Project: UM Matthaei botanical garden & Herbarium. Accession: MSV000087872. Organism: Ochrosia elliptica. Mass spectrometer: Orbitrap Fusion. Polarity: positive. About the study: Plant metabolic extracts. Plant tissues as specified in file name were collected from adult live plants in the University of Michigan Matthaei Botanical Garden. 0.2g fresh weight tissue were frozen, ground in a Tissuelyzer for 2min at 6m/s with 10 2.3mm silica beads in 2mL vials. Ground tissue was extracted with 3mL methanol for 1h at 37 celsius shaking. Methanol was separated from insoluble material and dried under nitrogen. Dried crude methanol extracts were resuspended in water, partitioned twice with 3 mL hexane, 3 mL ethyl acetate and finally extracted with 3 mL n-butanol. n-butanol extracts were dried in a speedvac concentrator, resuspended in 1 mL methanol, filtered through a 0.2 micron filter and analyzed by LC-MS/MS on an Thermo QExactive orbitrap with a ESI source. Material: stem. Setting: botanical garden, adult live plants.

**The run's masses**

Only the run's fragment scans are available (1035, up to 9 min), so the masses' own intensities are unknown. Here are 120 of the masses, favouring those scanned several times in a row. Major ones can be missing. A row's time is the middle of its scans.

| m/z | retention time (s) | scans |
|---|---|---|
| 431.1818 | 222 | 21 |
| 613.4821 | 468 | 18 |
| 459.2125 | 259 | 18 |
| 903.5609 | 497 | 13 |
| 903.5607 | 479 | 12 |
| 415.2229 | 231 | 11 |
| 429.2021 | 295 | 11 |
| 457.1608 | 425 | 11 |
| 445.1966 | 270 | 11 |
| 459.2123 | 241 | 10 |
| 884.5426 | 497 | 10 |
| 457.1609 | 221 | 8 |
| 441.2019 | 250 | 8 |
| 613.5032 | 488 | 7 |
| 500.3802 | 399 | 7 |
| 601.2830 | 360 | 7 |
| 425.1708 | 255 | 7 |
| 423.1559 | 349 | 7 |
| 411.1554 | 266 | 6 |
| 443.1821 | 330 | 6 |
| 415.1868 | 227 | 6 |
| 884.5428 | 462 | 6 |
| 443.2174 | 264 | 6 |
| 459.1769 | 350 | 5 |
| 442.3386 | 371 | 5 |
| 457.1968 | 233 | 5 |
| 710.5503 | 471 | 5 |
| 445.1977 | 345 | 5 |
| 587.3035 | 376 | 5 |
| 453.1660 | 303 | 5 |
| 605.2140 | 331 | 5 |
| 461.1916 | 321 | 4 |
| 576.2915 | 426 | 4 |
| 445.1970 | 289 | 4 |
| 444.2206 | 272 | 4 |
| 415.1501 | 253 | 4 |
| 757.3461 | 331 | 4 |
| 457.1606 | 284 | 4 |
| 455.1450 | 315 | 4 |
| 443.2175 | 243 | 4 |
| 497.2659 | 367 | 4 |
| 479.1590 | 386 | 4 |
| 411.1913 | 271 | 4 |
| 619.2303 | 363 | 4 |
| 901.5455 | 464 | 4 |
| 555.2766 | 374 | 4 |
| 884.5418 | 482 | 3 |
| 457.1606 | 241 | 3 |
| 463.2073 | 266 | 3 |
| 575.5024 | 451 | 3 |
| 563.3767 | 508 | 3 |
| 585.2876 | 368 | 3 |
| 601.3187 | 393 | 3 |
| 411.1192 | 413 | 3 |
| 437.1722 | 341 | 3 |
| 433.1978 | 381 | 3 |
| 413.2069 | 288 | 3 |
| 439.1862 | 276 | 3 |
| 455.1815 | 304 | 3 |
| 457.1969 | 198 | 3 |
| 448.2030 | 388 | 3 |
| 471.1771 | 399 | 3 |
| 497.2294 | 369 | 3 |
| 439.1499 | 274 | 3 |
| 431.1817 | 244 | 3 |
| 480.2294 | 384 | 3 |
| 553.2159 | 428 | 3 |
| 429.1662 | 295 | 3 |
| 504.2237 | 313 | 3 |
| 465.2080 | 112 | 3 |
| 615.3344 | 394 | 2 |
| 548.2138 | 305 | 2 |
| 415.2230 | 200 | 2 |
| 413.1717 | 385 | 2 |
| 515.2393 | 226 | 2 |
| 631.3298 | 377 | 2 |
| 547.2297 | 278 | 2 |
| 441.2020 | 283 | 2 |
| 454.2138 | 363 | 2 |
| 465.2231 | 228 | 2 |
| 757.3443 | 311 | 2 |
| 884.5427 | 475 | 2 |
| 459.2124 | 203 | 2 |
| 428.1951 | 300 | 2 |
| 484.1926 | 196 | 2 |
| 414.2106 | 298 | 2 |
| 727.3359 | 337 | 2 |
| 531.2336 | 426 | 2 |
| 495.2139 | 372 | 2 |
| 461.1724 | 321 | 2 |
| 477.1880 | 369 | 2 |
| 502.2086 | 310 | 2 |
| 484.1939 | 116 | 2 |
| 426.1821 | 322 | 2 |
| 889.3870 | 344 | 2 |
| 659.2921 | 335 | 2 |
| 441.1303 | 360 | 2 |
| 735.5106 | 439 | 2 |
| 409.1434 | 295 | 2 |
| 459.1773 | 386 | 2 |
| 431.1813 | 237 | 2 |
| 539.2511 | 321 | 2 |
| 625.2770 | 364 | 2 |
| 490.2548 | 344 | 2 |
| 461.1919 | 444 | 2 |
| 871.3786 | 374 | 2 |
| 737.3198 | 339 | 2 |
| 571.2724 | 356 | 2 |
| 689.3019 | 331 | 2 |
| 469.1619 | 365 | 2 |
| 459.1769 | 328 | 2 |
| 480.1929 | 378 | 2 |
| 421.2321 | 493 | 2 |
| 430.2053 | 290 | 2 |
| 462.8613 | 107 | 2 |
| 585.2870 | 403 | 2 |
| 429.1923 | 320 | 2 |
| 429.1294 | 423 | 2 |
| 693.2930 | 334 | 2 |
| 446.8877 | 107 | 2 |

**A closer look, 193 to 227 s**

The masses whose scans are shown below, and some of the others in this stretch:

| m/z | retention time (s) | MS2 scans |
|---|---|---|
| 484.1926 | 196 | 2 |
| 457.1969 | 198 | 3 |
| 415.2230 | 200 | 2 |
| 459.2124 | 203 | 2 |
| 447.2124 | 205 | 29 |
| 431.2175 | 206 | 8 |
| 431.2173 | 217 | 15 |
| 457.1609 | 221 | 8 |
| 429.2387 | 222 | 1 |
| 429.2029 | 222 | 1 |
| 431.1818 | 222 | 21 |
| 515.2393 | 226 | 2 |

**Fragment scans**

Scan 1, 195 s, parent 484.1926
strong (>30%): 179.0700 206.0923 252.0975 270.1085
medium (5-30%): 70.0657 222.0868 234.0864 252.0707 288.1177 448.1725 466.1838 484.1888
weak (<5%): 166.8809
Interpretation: Neutral losses: H2O to 466.1838, 2 H2O to 448.1725. By mass alone: 70.0657 C4H8N+. Tentative formulas, best first: C24H31NNaO8+ 0.34; C21H30N3O10+ 0.22. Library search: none.

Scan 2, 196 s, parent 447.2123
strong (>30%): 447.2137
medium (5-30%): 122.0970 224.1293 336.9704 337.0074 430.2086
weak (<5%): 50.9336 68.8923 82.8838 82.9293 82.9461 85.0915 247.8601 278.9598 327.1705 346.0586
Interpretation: Ion formula probably C23H31N2O7+. A better scan would help confirm this.
Peak formulas, by exact mass:
- 447.2137 C23H31N2O7+ precursor
- 430.2086 C23H30N2O6+•
- 327.1705 C19H23N2O3+
- 224.1293 C12H18NO3+
- 122.0970 C8H12N+

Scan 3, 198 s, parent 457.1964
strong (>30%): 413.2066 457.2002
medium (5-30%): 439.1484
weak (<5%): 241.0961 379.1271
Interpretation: Likely formula C24H28N2O7 ([M+H]+, ion C24H29N2O7+). A better scan would help confirm this.
Peak formulas, by exact mass:
- 457.2002 C24H29N2O7+ precursor
- 413.2066 C23H29N2O5+ (CO2 lost)

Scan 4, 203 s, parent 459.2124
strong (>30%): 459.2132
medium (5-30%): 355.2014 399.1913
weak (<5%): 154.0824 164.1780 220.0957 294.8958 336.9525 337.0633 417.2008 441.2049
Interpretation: Likely formula C24H30N2O7 ([M+H]+, ion C24H31N2O7+).
Peak formulas, by exact mass:
- 459.2132 C24H31N2O7+ precursor
- 417.2008 C22H29N2O6+ (C2H2O lost)
- 399.1913 C22H27N2O5+ (C2H4O2 lost)
- 355.2014 C21H27N2O3+

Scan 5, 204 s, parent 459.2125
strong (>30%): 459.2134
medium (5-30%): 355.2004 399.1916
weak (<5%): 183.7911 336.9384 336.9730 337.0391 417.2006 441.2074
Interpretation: Likely formula C24H30N2O7 ([M+H]+, ion C24H31N2O7+).
Peak formulas, by exact mass:
- 459.2134 C24H31N2O7+ precursor
- 417.2006 C22H29N2O6+ (C2H2O lost)
- 399.1916 C22H27N2O5+ (C2H4O2 lost)
- 355.2004 C21H27N2O3+

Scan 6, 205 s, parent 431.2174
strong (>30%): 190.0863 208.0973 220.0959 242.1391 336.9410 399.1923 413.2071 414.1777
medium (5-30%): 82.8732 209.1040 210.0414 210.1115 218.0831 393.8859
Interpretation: The ion is C23H31N2O6+.
Peak formulas, by exact mass:
- 413.2071 C23H29N2O5+ (H2O lost)
- 399.1923 C22H27N2O5+ (CH4O lost)
- 242.1391 C12H20NO4+
- 218.0831 C15H10N2+•
- 209.1040 C11H15NO3+•
- 208.0973 C11H14NO3+
- 190.0863 C11H12NO2+

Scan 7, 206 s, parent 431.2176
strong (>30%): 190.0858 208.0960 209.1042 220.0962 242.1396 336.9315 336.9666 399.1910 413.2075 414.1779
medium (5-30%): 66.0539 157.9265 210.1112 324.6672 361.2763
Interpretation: The ion is C23H31N2O6+.
Peak formulas, by exact mass:
- 413.2075 C23H29N2O5+ (H2O lost)
- 399.1910 C22H27N2O5+ (CH4O lost)
- 242.1396 C12H20NO4+
- 220.0962 C12H14NO3+
- 209.1042 C11H15NO3+•
- 208.0960 C11H14NO3+
- 190.0858 C11H12NO2+

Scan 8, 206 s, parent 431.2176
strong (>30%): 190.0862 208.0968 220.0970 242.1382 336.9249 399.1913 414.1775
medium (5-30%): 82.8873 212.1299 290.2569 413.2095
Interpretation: The ion is C23H31N2O6+.
Peak formulas, by exact mass:
- 413.2095 C23H29N2O5+ (H2O lost)
- 399.1913 C22H27N2O5+ (CH4O lost)
- 242.1382 C12H20NO4+
- 220.0970 C12H14NO3+
- 212.1299 C14H16N2+•
- 208.0968 C11H14NO3+
- 190.0862 C11H12NO2+

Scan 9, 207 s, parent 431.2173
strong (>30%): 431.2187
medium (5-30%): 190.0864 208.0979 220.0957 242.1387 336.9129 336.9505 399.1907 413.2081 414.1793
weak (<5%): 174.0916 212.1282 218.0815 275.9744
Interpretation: The ion is C23H31N2O6+.
Peak formulas, by exact mass:
- 431.2187 C23H31N2O6+ precursor
- 413.2081 C23H29N2O5+ (H2O lost)
- 399.1907 C22H27N2O5+ (CH4O lost)
- 242.1387 C12H20NO4+
- 218.0815 C12H12NO3+
- 212.1282 C11H18NO3+
- 208.0979 C11H14NO3+
- 190.0864 C11H12NO2+
- 174.0916 C11H12NO+

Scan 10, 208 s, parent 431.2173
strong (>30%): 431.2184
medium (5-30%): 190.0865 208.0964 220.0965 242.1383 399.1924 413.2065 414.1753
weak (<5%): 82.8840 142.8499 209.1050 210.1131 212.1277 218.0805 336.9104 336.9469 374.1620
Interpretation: The ion is C23H31N2O6+.
Peak formulas, by exact mass:
- 431.2184 C23H31N2O6+ precursor
- 413.2065 C23H29N2O5+ (H2O lost)
- 399.1924 C22H27N2O5+ (CH4O lost)
- 374.1620 C20H24NO6+ (C3H7N lost)
- 242.1383 C12H20NO4+
- 220.0965 C12H14NO3+
- 218.0805 C12H12NO3+
- 212.1277 C11H18NO3+
- 210.1131 C11H16NO3+
- 209.1050 C11H15NO3+•
- 208.0964 C11H14NO3+
- 190.0865 C11H12NO2+

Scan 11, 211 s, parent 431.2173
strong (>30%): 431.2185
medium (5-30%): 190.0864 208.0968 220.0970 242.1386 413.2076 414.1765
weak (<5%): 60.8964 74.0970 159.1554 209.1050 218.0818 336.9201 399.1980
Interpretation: The ion is C23H31N2O6+.
Peak formulas, by exact mass:
- 431.2185 C23H31N2O6+ precursor
- 413.2076 C23H29N2O5+ (H2O lost)
- 242.1386 C12H20NO4+
- 220.0970 C12H14NO3+
- 218.0818 C12H12NO3+
- 209.1050 C11H15NO3+•
- 208.0968 C11H14NO3+
- 190.0864 C11H12NO2+
- 74.0970 C4H12N+

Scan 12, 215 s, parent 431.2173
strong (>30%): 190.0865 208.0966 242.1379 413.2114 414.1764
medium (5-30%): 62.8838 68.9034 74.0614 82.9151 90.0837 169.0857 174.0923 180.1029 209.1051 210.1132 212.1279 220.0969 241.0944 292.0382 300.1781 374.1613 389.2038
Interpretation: The ion is C23H31N2O6+.
Peak formulas, by exact mass:
- 374.1613 C20H24NO6+ (C3H7N lost)
- 242.1379 C12H20NO4+
- 220.0969 C12H14NO3+
- 212.1279 C11H18NO3+
- 210.1132 C11H16NO3+
- 209.1051 C11H15NO3+•
- 208.0966 C11H14NO3+
- 190.0865 C11H12NO2+
- 180.1029 C10H14NO2+
- 174.0923 C11H12NO+
- 169.0857 C9H13O3+

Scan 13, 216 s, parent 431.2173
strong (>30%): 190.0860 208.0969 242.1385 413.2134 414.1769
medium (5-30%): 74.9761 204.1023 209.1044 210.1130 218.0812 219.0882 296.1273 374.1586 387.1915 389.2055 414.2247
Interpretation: The ion is C23H31N2O6+.
Peak formulas, by exact mass:
- 389.2055 C21H29N2O5+ (C2H2O lost)
- 387.1915 C21H27N2O5+ (C2H4O lost)
- 374.1586 C20H24NO6+ (C3H7N lost)
- 296.1273 C18H18NO3+
- 242.1385 C12H20NO4+
- 218.0812 C12H12NO3+
- 210.1130 C11H16NO3+
- 209.1044 C11H15NO3+•
- 208.0969 C11H14NO3+
- 204.1023 C12H14NO2+
- 190.0860 C11H12NO2+

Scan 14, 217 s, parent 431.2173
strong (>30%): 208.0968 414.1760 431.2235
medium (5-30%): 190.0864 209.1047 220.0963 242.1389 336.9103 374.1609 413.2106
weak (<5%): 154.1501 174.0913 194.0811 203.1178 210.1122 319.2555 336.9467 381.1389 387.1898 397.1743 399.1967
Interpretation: The ion is C23H31N2O6+.
Peak formulas, by exact mass:
- 397.1743 C22H25N2O5+
- 374.1609 C20H24NO6+ (C3H7N lost)
- 242.1389 C12H20NO4+
- 220.0963 C12H14NO3+
- 210.1122 C11H16NO3+
- 209.1047 C11H15NO3+•
- 208.0968 C11H14NO3+
- 203.1178 C12H15N2O+
- 194.0811 C10H12NO3+
- 190.0864 C11H12NO2+
- 174.0913 C11H12NO+

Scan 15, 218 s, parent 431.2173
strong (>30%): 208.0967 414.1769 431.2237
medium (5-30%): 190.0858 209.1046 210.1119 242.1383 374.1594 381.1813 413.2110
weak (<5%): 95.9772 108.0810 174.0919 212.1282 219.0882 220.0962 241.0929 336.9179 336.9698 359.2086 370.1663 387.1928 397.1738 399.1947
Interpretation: The ion is C23H31N2O6+.
Peak formulas, by exact mass:
- 387.1928 C21H27N2O5+ (C2H4O lost)
- 381.1813 C22H25N2O4+
- 374.1594 C20H24NO6+ (C3H7N lost)
- 370.1663 C21H24NO5+ (C2H7NO lost)
- 242.1383 C12H20NO4+
- 220.0962 C12H14NO3+
- 219.0882 C12H13NO3+•
- 212.1282 C11H18NO3+
- 210.1119 C11H16NO3+
- 209.1046 C11H15NO3+•
- 208.0967 C11H14NO3+
- 190.0858 C11H12NO2+
- 174.0919 C11H12NO+
- 108.0810 C7H10N+

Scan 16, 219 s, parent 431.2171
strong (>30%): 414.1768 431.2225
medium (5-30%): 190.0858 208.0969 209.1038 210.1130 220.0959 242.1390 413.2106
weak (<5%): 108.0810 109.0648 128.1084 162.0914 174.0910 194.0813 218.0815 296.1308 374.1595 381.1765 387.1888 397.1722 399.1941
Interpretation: Tentative formulas, best first: C23H31N2O6+ 0.28. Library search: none.

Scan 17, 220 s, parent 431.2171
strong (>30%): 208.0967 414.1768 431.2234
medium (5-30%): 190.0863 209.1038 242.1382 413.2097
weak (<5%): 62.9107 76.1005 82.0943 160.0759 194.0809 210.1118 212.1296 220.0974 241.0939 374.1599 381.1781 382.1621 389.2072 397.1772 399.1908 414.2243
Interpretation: The ion is C23H31N2O6+.
Peak formulas, by exact mass:
- 399.1908 C22H27N2O5+ (CH4O lost)
- 397.1772 C22H25N2O5+
- 389.2072 C21H29N2O5+ (C2H2O lost)
- 374.1599 C20H24NO6+ (C3H7N lost)
- 242.1382 C12H20NO4+
- 220.0974 C12H14NO3+
- 210.1118 C11H16NO3+
- 209.1038 C11H15NO3+•
- 208.0967 C11H14NO3+
- 194.0809 C10H12NO3+
- 190.0863 C11H12NO2+
- 160.0759 C10H10NO+

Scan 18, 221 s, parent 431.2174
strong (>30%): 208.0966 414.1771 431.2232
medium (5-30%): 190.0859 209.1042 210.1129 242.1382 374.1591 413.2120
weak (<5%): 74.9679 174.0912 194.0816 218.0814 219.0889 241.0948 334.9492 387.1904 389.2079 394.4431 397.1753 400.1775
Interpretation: The ion is C23H31N2O6+.
Peak formulas, by exact mass:
- 431.2232 C23H31N2O6+ precursor
- 400.1775 C22H26NO6+ (CH5N lost)
- 397.1753 C22H25N2O5+
- 389.2079 C21H29N2O5+ (C2H2O lost)
- 387.1904 C21H27N2O5+ (C2H4O lost)
- 374.1591 C20H24NO6+ (C3H7N lost)
- 242.1382 C12H20NO4+
- 218.0814 C12H12NO3+
- 210.1129 C11H16NO3+
- 209.1042 C11H15NO3+•
- 208.0966 C11H14NO3+
- 194.0816 C10H12NO3+
- 190.0859 C11H12NO2+
- 174.0912 C11H12NO+

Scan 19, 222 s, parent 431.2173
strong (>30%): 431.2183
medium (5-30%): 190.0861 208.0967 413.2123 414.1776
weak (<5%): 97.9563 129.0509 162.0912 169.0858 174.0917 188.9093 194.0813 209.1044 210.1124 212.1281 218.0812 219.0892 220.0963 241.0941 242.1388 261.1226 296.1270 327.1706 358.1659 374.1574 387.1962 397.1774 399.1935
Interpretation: The ion is C23H31N2O6+.
Peak formulas, by exact mass:
- 431.2183 C23H31N2O6+ precursor
- 399.1935 C22H27N2O5+ (CH4O lost)
- 397.1774 C22H25N2O5+
- 296.1270 C18H18NO3+
- 261.1226 C14H17N2O3+
- 242.1388 C12H20NO4+
- 220.0963 C12H14NO3+
- 218.0812 C12H12NO3+
- 212.1281 C11H18NO3+
- 210.1124 C11H16NO3+
- 209.1044 C11H15NO3+•
- 208.0967 C11H14NO3+
- 194.0813 C10H12NO3+
- 190.0861 C11H12NO2+
- 174.0917 C11H12NO+
- 162.0912 C10H12NO+

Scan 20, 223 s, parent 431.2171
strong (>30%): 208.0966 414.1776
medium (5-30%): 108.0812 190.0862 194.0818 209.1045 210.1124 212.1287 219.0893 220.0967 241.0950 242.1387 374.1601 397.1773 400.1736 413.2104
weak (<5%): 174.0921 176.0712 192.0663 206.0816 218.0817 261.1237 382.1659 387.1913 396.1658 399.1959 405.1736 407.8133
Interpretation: Tentative formulas, best first: C23H31N2O6+ 0.88. Top candidate: [M+H]+ of C23H30N2O6. Under C23H31N2O6+: assigned ions: 397.1773 C22H25N2O5+, 387.1913 C21H27N2O5+, 374.1601 C20H24NO6+, 242.1387 C12H20NO4+, 220.0967 C12H14NO3+, 218.0817 C12H12NO3+, 212.1287 C11H18NO3+, 210.1124 C11H16NO3+, 208.0966 C11H14NO3+, 194.0818 C10H12NO3+, 190.0862 C11H12NO2+, 174.0921 C11H12NO+, 108.0812 C7H10N+. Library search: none.

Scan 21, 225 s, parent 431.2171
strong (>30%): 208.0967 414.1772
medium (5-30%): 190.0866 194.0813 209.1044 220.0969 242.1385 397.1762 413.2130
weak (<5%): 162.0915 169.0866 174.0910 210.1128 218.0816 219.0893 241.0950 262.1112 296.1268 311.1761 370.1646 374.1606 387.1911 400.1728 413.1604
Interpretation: The ion is C23H31N2O6+.
Peak formulas, by exact mass:
- 397.1762 C22H25N2O5+
- 374.1606 C20H24NO6+ (C3H7N lost)
- 370.1646 C21H24NO5+ (C2H7NO lost)
- 242.1385 C12H20NO4+
- 220.0969 C12H14NO3+
- 210.1128 C11H16NO3+
- 209.1044 C11H15NO3+•
- 208.0967 C11H14NO3+
- 194.0813 C10H12NO3+
- 190.0866 C11H12NO2+

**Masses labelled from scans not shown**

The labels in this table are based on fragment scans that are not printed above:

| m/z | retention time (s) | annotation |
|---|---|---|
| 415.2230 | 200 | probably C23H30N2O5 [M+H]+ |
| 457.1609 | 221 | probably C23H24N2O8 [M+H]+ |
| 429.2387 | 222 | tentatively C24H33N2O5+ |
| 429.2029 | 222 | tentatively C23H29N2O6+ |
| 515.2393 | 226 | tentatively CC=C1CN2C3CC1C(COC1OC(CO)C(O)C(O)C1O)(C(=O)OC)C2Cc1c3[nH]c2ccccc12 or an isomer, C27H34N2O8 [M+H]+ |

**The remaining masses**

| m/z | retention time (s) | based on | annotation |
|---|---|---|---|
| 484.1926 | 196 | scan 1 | not assigned |
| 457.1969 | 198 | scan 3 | probably C24H28N2O7 [M+H]+ |
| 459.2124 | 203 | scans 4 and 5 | probably C24H30N2O7 [M+H]+ |
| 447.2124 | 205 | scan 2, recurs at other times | tentatively C23H31N2O7+ (perhaps background, or a peak's tail) |
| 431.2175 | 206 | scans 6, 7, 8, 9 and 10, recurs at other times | C23H31N2O6+ (perhaps background, or a peak's tail) |
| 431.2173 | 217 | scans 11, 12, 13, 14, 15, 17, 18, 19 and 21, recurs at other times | C23H31N2O6+ (perhaps background, or a peak's tail) |
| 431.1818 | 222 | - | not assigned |